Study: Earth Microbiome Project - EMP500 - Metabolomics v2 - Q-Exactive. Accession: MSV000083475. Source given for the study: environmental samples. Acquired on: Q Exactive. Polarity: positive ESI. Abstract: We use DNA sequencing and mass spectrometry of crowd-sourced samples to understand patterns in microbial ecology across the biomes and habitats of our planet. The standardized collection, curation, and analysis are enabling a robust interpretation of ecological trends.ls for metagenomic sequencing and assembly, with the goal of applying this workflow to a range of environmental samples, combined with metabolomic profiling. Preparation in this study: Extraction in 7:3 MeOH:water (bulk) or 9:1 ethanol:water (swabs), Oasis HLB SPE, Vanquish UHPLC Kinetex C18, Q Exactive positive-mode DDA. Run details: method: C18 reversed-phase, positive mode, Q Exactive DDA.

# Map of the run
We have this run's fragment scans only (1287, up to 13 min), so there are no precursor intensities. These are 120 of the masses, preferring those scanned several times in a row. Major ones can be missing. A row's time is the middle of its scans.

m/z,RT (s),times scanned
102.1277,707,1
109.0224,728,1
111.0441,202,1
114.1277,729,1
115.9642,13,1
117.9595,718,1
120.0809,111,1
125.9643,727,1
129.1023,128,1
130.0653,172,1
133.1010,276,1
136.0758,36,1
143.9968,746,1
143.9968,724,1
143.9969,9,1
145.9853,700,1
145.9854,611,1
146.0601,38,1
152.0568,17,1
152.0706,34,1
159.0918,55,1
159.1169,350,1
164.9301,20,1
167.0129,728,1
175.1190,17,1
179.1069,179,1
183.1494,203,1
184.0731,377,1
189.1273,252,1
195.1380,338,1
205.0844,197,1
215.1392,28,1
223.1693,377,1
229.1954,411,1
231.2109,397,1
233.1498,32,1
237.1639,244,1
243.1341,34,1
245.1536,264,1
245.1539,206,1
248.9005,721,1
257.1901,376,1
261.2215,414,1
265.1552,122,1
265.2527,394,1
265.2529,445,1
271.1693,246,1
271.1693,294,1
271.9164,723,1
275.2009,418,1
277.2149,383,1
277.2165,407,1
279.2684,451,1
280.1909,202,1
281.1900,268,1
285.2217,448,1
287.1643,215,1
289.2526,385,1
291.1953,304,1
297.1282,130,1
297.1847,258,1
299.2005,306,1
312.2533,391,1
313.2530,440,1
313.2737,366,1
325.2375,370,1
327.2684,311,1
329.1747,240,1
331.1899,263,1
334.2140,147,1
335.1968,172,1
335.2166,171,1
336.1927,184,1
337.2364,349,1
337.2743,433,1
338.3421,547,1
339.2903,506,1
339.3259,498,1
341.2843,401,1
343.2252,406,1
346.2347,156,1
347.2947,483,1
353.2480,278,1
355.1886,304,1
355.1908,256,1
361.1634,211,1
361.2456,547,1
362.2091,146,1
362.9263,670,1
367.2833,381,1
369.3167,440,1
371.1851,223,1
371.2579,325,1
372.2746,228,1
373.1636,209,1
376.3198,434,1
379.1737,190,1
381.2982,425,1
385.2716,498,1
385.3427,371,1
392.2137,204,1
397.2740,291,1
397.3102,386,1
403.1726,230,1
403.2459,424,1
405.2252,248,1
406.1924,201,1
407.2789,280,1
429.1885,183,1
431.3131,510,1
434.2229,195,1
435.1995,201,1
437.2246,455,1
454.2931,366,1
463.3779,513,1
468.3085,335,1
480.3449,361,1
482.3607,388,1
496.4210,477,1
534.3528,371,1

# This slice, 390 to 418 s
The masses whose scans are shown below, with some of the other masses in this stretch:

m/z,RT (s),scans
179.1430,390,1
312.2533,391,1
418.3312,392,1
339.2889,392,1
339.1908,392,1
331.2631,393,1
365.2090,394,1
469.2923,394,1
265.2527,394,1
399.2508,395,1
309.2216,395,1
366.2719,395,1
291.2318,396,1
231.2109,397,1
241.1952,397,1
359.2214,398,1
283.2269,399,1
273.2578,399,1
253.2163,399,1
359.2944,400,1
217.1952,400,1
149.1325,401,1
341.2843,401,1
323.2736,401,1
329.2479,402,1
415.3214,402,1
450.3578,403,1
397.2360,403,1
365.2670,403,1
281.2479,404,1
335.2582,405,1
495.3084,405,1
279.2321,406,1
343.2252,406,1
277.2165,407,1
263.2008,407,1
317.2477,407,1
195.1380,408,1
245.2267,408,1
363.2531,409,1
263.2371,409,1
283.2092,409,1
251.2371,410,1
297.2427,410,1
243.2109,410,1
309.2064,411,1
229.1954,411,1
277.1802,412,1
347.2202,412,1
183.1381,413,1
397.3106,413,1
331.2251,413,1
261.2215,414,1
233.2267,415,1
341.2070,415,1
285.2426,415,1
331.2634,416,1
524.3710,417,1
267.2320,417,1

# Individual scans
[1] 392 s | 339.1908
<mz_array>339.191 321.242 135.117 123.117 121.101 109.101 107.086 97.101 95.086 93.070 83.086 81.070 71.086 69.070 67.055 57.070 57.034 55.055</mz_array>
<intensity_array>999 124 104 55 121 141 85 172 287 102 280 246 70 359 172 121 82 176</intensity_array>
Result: Low-mass fragments fit 123.117 C9H15+, 109.101 C8H13+, 107.086 C8H11+, 97.101 C7H13+, 95.086 C7H11+, 93.070 C7H9+, 83.086 C6H11+, 81.070 C6H9+, 71.086 C5H11+, 69.070 C5H9+, 67.055 C5H7+, 57.070 C4H9+, 57.034 C3H5O+, 55.055 C4H7+. Candidate ion formulas, none certain: C17H27N2O5+ 0.17.

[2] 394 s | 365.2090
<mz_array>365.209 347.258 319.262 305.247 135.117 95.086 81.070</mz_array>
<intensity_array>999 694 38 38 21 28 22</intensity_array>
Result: Ion formula probably C22H30NaO3+. Another ion of the same compound would help confirm this.

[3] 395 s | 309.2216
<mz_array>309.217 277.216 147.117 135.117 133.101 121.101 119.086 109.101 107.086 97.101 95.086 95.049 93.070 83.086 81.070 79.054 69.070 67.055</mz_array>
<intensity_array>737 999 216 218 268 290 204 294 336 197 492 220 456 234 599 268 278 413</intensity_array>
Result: Low-mass fragments fit 119.086 C9H11+, 109.101 C8H13+, 107.086 C8H11+, 97.101 C7H13+, 95.086 C7H11+, 95.049 C6H7O+, 93.070 C7H9+, 83.086 C6H11+, 81.070 C6H9+, 79.054 C6H7+, 69.070 C5H9+, 67.055 C5H7+.

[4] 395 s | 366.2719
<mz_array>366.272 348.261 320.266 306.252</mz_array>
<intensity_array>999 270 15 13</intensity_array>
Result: Ion formula probably C22H37O4+. The selected precursor is its M+1 isotope peak.

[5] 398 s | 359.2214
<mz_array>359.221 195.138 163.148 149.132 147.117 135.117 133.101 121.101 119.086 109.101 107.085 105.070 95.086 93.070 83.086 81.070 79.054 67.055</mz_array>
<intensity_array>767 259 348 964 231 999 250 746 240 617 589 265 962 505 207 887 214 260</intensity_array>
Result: Ion formula probably C22H31O4+.
Annotated peaks:
359.221 = C22H31O4+ precursor
195.138 = C12H19O2+ (loss of C10H12O2)
163.148 = C12H19+ (loss of C10H12O4)
149.132 = C11H17+
119.086 = C9H11+
109.101 = C8H13+
107.085 = C8H11+
105.070 = C8H9+
95.086 = C7H11+
93.070 = C7H9+
83.086 = C6H11+
81.070 = C6H9+
79.054 = C6H7+
67.055 = C5H7+

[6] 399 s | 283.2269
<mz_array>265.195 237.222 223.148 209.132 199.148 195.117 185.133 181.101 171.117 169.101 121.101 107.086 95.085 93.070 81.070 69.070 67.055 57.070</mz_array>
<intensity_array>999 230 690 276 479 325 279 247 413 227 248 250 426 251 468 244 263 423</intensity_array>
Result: Composition C17H31O3+; not identified further.
Annotated peaks:
199.148 = C15H19+
185.133 = C14H17+
107.086 = C8H11+ (loss of C9H20O3)
95.085 = C7H11+ (loss of C10H20O3)
93.070 = C7H9+ (loss of C10H22O3)
81.070 = C6H9+
69.070 = C5H9+
67.055 = C5H7+
57.070 = C4H9+

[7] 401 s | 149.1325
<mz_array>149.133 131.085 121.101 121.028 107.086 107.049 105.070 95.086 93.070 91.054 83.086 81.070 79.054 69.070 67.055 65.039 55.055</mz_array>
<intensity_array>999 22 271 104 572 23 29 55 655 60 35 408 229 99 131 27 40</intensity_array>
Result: Composition C11H17+; not identified further.
Annotated peaks:
149.133 = C11H17+ precursor
107.086 = C8H11+ (loss of C3H6)
105.070 = C8H9+ (loss of C3H8)
95.086 = C7H11+ (loss of C4H6)
93.070 = C7H9+ (loss of C4H8)
91.054 = C7H7+ (loss of C4H10)
83.086 = C6H11+ (loss of C5H6)
81.070 = C6H9+ (loss of C5H8)
79.054 = C6H7+ (loss of C5H10)
69.070 = C5H9+ (loss of C6H8)
67.055 = C5H7+ (loss of C6H10)
65.039 = C5H5+ (loss of C6H12)
55.055 = C4H7+ (loss of C7H10)

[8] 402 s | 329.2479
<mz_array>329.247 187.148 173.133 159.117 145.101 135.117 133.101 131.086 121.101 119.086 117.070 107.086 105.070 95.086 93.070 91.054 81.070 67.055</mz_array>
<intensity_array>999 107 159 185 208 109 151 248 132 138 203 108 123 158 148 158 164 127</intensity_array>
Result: Composition C22H33O2+; not identified further.
Annotated peaks:
329.247 = C22H33O2+ precursor
187.148 = C14H19+ (loss of C8H14O2)
173.133 = C13H17+ (loss of C9H16O2)
119.086 = C9H11+
117.070 = C9H9+
107.086 = C8H11+
105.070 = C8H9+
95.086 = C7H11+
93.070 = C7H9+
91.054 = C7H7+
81.070 = C6H9+
67.055 = C5H7+

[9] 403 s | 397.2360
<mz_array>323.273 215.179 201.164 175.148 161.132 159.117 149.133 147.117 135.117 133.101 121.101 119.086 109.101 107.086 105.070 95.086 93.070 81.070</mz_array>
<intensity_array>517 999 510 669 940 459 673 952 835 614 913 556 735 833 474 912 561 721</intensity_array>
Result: Low-mass fragments fit 161.132 C12H17+, 149.133 C11H17+, 119.086 C9H11+, 109.101 C8H13+, 107.086 C8H11+, 105.070 C8H9+, 95.086 C7H11+, 93.070 C7H9+, 81.070 C6H9+. Candidate ion formulas, none certain: C18H38O7P+ 0.32.

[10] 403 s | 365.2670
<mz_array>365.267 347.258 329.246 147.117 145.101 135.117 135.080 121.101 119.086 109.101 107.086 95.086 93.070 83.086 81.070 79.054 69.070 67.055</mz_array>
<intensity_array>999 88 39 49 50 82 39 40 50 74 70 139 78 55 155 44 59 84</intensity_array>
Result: Mass differences fit 2 H2O to 329.246. Low-mass fragments fit 135.080 C9H11O+, 119.086 C9H11+, 109.101 C8H13+, 107.086 C8H11+, 95.086 C7H11+, 93.070 C7H9+, 83.086 C6H11+, 81.070 C6H9+, 79.054 C6H7+, 69.070 C5H9+, 67.055 C5H7+.

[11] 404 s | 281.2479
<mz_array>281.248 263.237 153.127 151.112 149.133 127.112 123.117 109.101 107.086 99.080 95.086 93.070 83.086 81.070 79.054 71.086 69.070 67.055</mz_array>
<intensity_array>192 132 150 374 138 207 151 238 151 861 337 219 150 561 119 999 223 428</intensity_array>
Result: C18H32O2, [M+H]+: FA 18:2 or an isomer (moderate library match). The isomer Chaulmoogric Acid fits about as well.
Annotated peaks:
281.248 = C18H33O2+ precursor
149.133 = C11H17+ (loss of C7H16O2)
123.117 = C9H15+ (loss of C9H18O2)
109.101 = C8H13+ (loss of C10H20O2)
107.086 = C8H11+ (loss of C10H22O2)
99.080 = C6H11O+ (loss of C12H22O)
95.086 = C7H11+ (loss of C11H22O2)
93.070 = C7H9+ (loss of C11H24O2)
83.086 = C6H11+ (loss of C12H22O2)
81.070 = C6H9+
79.054 = C6H7+
71.086 = C5H11+
69.070 = C5H9+
67.055 = C5H7+

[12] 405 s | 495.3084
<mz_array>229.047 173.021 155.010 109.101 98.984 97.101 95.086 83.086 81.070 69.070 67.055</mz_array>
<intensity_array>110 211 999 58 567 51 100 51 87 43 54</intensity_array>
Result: Ion C24H48O8P+, likely [M+H]+ of C24H47O8P; structure open.
Annotated peaks:
229.047 = C6H14O7P+
173.021 = C3H10O6P+
155.010 = C3H8O5P+
109.101 = C8H13+
98.984 = H4O4P+
97.101 = C7H13+
95.086 = C7H11+
83.086 = C6H11+
81.070 = C6H9+
69.070 = C5H9+
67.055 = C5H7+

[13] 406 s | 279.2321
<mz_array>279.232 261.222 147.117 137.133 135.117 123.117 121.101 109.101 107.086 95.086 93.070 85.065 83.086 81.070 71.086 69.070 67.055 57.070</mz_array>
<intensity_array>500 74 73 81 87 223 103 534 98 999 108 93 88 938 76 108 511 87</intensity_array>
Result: Composition C18H31O2+; not identified further. Possibly formed in the source.
Annotated peaks:
279.232 = C18H31O2+ precursor
261.222 = C18H29O+ (loss of H2O)
137.133 = C10H17+ (loss of C8H14O2)
123.117 = C9H15+ (loss of C9H16O2)
109.101 = C8H13+ (loss of C10H18O2)
107.086 = C8H11+ (loss of C10H20O2)
95.086 = C7H11+ (loss of C11H20O2)
93.070 = C7H9+ (loss of C11H22O2)
85.065 = C5H9O+ (loss of C13H22O)
83.086 = C6H11+ (loss of C12H20O2)
81.070 = C6H9+ (loss of C12H22O2)
71.086 = C5H11+
69.070 = C5H9+
67.055 = C5H7+
57.070 = C4H9+

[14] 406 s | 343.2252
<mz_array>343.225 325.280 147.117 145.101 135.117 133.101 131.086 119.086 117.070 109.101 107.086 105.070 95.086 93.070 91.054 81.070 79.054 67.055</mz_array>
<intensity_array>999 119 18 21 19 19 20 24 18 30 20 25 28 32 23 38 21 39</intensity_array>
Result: Low-mass fragments fit 119.086 C9H11+, 117.070 C9H9+, 109.101 C8H13+, 107.086 C8H11+, 105.070 C8H9+, 95.086 C7H11+, 93.070 C7H9+, 91.054 C7H7+, 81.070 C6H9+, 79.054 C6H7+, 67.055 C5H7+. Often a marker: 91.054 (benzyl or tropylium); isomers are possible.

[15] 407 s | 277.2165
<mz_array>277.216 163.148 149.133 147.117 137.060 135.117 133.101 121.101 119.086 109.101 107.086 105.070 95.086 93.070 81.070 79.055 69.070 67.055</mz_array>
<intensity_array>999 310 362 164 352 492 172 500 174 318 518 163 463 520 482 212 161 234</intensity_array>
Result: Composition C18H29O2+; not identified further.
Annotated peaks:
277.216 = C18H29O2+ precursor
163.148 = C12H19+ (loss of C6H10O2)
149.133 = C11H17+ (loss of C7H12O2)
137.060 = C8H9O2+ (loss of C10H20)
119.086 = C9H11+ (loss of C9H18O2)
109.101 = C8H13+ (loss of C10H16O2)
107.086 = C8H11+ (loss of C10H18O2)
105.070 = C8H9+ (loss of C10H20O2)
95.086 = C7H11+ (loss of C11H18O2)
93.070 = C7H9+ (loss of C11H20O2)
81.070 = C6H9+ (loss of C12H20O2)
79.055 = C6H7+ (loss of C12H22O2)
69.070 = C5H9+
67.055 = C5H7+

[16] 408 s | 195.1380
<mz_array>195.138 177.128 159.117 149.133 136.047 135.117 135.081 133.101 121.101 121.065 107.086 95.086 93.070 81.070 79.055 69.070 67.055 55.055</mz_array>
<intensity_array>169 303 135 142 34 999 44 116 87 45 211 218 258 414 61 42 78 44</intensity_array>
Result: Composition C12H19O2+; not identified further.
Annotated peaks:
195.138 = C12H19O2+ precursor
177.128 = C12H17O+ (loss of H2O)
149.133 = C11H17+ (loss of CH2O2)
135.081 = C9H11O+ (loss of C3H8O)
121.065 = C8H9O+ (loss of C4H10O)
107.086 = C8H11+ (loss of C4H8O2)
95.086 = C7H11+ (loss of C5H8O2)
93.070 = C7H9+ (loss of C5H10O2)
81.070 = C6H9+ (loss of C6H10O2)
79.055 = C6H7+ (loss of C6H12O2)
69.070 = C5H9+ (loss of C7H10O2)
67.055 = C5H7+ (loss of C7H12O2)
55.055 = C4H7+ (loss of C8H12O2)

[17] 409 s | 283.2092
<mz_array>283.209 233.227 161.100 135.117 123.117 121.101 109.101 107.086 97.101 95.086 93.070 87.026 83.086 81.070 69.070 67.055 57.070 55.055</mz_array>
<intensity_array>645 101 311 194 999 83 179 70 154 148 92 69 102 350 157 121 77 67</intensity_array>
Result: Ion formula probably C17H31OS+.
Annotated peaks:
283.209 = C17H31OS+ precursor
233.227 = C17H29+ (loss of H2OS)
161.100 = C8H17OS+ (loss of C9H14)
123.117 = C9H15+ (loss of C8H16OS)
109.101 = C8H13+ (loss of C9H18OS)
107.086 = C8H11+ (loss of C9H20OS)
97.101 = C7H13+ (loss of C10H18OS)
95.086 = C7H11+ (loss of C10H20OS)
93.070 = C7H9+ (loss of C10H22OS)
87.026 = C4H7S+ (loss of C13H24O)
83.086 = C6H11+
81.070 = C6H9+
69.070 = C5H9+
67.055 = C5H7+
57.070 = C4H9+
55.055 = C4H7+

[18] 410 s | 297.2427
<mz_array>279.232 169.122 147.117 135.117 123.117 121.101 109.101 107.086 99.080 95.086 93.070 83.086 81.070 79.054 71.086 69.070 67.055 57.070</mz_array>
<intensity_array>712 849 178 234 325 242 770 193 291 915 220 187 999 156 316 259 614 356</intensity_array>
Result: Composition C18H33O3+; not identified further.
Annotated peaks:
279.232 = C18H31O2+ (loss of H2O)
169.122 = C10H17O2+ (loss of C8H16O)
123.117 = C9H15+ (loss of C9H18O3)
109.101 = C8H13+ (loss of C10H20O3)
107.086 = C8H11+ (loss of C10H22O3)
99.080 = C6H11O+ (loss of C12H22O2)
95.086 = C7H11+
93.070 = C7H9+
83.086 = C6H11+
81.070 = C6H9+
79.054 = C6H7+
71.086 = C5H11+
69.070 = C5H9+
67.055 = C5H7+
57.070 = C4H9+

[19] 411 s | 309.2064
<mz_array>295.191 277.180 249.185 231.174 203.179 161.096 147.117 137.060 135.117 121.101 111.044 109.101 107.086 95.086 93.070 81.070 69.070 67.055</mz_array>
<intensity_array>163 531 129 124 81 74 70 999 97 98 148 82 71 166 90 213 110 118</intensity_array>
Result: Ion C18H29O4+, likely [M+H]+ of C18H28O4; structure open.
Annotated peaks:
295.191 = C17H27O4+ (loss of CH2)
277.180 = C17H25O3+ (loss of CH4O)
249.185 = C16H25O2+ (loss of C2H4O2)
231.174 = C16H23O+ (loss of C2H6O3)
203.179 = C15H23+ (loss of C3H6O4)
161.096 = C11H13O+ (loss of C7H16O3)
137.060 = C8H9O2+ (loss of C10H20O2)
111.044 = C6H7O2+ (loss of C12H22O2)
109.101 = C8H13+
107.086 = C8H11+
95.086 = C7H11+
93.070 = C7H9+
81.070 = C6H9+
69.070 = C5H9+
67.055 = C5H7+

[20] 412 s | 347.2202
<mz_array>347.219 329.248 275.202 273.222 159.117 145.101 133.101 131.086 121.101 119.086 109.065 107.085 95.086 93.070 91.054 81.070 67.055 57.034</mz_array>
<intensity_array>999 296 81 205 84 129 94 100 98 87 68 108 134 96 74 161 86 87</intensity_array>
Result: Ion C19H32NaO4+, likely [M+Na]+ of C19H32O4; structure open. A better scan would help confirm this.
Annotated peaks:
347.219 = C19H32NaO4+ precursor
275.202 = C18H27O2+
273.222 = C19H29O+
119.086 = C9H11+
109.065 = C7H9O+
107.085 = C8H11+
95.086 = C7H11+
93.070 = C7H9+
91.054 = C7H7+
81.070 = C6H9+
67.055 = C5H7+
57.034 = C3H5O+

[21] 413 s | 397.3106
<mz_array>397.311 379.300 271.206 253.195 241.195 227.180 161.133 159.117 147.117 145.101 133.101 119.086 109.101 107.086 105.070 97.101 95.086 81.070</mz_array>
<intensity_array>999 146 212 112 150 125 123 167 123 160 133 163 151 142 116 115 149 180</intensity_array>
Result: Composition C27H41O2+; not identified further.
Annotated peaks:
397.311 = C27H41O2+ precursor
379.300 = C27H39O+ (loss of H2O)
271.206 = C19H27O+ (loss of C8H14O)
253.195 = C19H25+ (loss of C8H16O2)
241.195 = C18H25+ (loss of C9H16O2)
227.180 = C17H23+ (loss of C10H18O2)
161.133 = C12H17+
119.086 = C9H11+
109.101 = C8H13+
107.086 = C8H11+
105.070 = C8H9+
97.101 = C7H13+
95.086 = C7H11+
81.070 = C6H9+

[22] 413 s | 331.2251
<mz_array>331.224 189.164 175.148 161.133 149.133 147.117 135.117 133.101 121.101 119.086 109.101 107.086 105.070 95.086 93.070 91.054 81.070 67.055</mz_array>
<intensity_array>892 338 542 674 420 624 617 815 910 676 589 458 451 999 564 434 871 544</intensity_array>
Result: Ion formula probably C19H32NaO3+. Another ion of the same compound would help confirm this.
Annotated peaks:
331.224 = C19H32NaO3+ precursor
189.164 = C14H21+ (loss of C5H11NaO3)
175.148 = C13H19+ (loss of C6H13NaO3)
161.133 = C12H17+ (loss of C7H15NaO3)
149.133 = C11H17+ (loss of C8H15NaO3)
119.086 = C9H11+
109.101 = C8H13+
107.086 = C8H11+
105.070 = C8H9+
95.086 = C7H11+
93.070 = C7H9+
91.054 = C7H7+
81.070 = C6H9+
67.055 = C5H7+

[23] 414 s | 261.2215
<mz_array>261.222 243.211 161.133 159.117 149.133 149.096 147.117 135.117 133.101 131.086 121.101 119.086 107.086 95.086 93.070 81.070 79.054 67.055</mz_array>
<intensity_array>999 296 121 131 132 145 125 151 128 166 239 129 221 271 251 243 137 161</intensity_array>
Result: A weak lead: FA 18:3, C18H30O2, [M+H-H2O]+.
Annotated peaks:
261.222 = C18H29O+ precursor
243.211 = C18H27+ (loss of H2O)
161.133 = C12H17+ (loss of C6H12O)
149.133 = C11H17+ (loss of C7H12O)
149.096 = C10H13O+ (loss of C8H16)
119.086 = C9H11+ (loss of C9H18O)
107.086 = C8H11+ (loss of C10H18O)
95.086 = C7H11+ (loss of C11H18O)
93.070 = C7H9+ (loss of C11H20O)
81.070 = C6H9+ (loss of C12H20O)
79.054 = C6H7+ (loss of C12H22O)
67.055 = C5H7+ (loss of C13H22O)

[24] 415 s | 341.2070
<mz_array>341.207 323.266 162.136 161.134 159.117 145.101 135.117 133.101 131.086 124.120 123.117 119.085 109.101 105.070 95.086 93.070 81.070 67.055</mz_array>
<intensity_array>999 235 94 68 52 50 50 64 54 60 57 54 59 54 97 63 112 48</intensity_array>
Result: Low-mass fragments fit 123.117 C9H15+, 119.085 C9H11+, 109.101 C8H13+, 105.070 C8H9+, 95.086 C7H11+, 93.070 C7H9+, 81.070 C6H9+, 67.055 C5H7+.

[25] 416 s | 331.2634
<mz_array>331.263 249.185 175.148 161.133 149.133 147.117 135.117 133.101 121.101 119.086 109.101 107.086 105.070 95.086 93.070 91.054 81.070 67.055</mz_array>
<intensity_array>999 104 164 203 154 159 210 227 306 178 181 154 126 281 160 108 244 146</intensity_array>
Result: Composition C22H35O2+; not identified further.
Annotated peaks:
331.263 = C22H35O2+ precursor
249.185 = C16H25O2+ (loss of C6H10)
175.148 = C13H19+ (loss of C9H16O2)
161.133 = C12H17+ (loss of C10H18O2)
149.133 = C11H17+ (loss of C11H18O2)
119.086 = C9H11+
109.101 = C8H13+
107.086 = C8H11+
105.070 = C8H9+
95.086 = C7H11+
93.070 = C7H9+
91.054 = C7H7+
81.070 = C6H9+
67.055 = C5H7+

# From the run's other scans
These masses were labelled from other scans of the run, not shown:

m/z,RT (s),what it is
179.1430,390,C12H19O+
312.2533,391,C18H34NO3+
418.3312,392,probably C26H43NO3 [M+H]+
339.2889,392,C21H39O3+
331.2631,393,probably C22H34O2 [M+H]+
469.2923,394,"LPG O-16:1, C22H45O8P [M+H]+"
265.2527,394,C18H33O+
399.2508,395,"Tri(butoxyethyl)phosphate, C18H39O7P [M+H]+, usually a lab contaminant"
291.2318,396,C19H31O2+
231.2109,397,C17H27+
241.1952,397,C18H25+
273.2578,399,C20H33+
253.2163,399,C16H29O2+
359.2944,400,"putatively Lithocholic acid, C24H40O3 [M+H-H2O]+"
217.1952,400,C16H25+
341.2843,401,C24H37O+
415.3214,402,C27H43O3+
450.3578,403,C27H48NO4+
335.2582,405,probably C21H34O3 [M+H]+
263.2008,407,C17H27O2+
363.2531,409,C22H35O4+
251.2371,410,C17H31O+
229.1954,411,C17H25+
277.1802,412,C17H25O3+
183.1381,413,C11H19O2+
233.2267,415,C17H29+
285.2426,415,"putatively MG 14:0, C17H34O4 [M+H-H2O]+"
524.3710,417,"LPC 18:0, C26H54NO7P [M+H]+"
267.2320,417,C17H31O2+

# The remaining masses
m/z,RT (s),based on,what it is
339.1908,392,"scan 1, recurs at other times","not assigned (perhaps background, or a peak's tail)"
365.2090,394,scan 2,tentatively C22H30NaO3+
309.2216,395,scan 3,not assigned
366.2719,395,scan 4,perhaps an isotope peak of C22H37O4+
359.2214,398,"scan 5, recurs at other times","tentatively C22H31O4+ (perhaps background, or a peak's tail)"
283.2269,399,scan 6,C17H31O3+
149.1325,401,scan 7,C11H17+
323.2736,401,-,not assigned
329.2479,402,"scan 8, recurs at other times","C22H33O2+ (perhaps background, or a peak's tail)"
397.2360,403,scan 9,not assigned
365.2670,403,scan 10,not assigned
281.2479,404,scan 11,"tentatively FA 18:2 or an isomer, C18H32O2 [M+H]+"
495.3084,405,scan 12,probably C24H47O8P [M+H]+
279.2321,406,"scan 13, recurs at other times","C18H31O2+ (perhaps background, or a peak's tail)"
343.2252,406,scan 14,not assigned
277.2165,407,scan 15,C18H29O2+
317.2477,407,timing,probably [M+H-H2O]+ of the molecule that gives 335.2582 (C21H34O3)
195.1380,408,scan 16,C12H19O2+
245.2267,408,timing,probably [M+H-2H2O]+ of the molecule that gives 281.2479 (tentatively FA 18:2 or an isomer)
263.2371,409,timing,probably [M+H-H2O]+ of the molecule that gives 281.2479 (tentatively FA 18:2 or an isomer)
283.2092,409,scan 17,tentatively C17H31OS+
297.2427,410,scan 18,C18H33O3+
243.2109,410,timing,probably [M+H-2H2O]+ of the molecule that gives 261.2215 (tentatively FA 18:3)
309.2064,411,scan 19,probably C18H28O4 [M+H]+
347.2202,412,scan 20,probably C19H32O4 [M+Na]+
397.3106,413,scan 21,C27H41O2+
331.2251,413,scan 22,tentatively C19H32NaO3+
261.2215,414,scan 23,"tentatively FA 18:3, C18H30O2 [M+H-H2O]+"
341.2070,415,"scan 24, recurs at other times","not assigned (perhaps background, or a peak's tail)"
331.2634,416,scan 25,C22H35O2+

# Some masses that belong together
- At 404 s, 3 masses probably come from one molecule, tentatively FA 18:2 or an isomer (C18H32O2): 281.2479 [M+H]+, 263.2371 [M+H-H2O]+ and 245.2267 [M+H-2H2O]+.
- At 405 s, 2 masses probably come from one molecule, C21H34O3: 335.2582 [M+H]+ and 317.2477 [M+H-H2O]+.
- At 414 s, 2 masses probably come from one molecule, tentatively FA 18:3 (C18H30O2): 261.2215 [M+H-H2O]+ and 243.2109 [M+H-2H2O]+.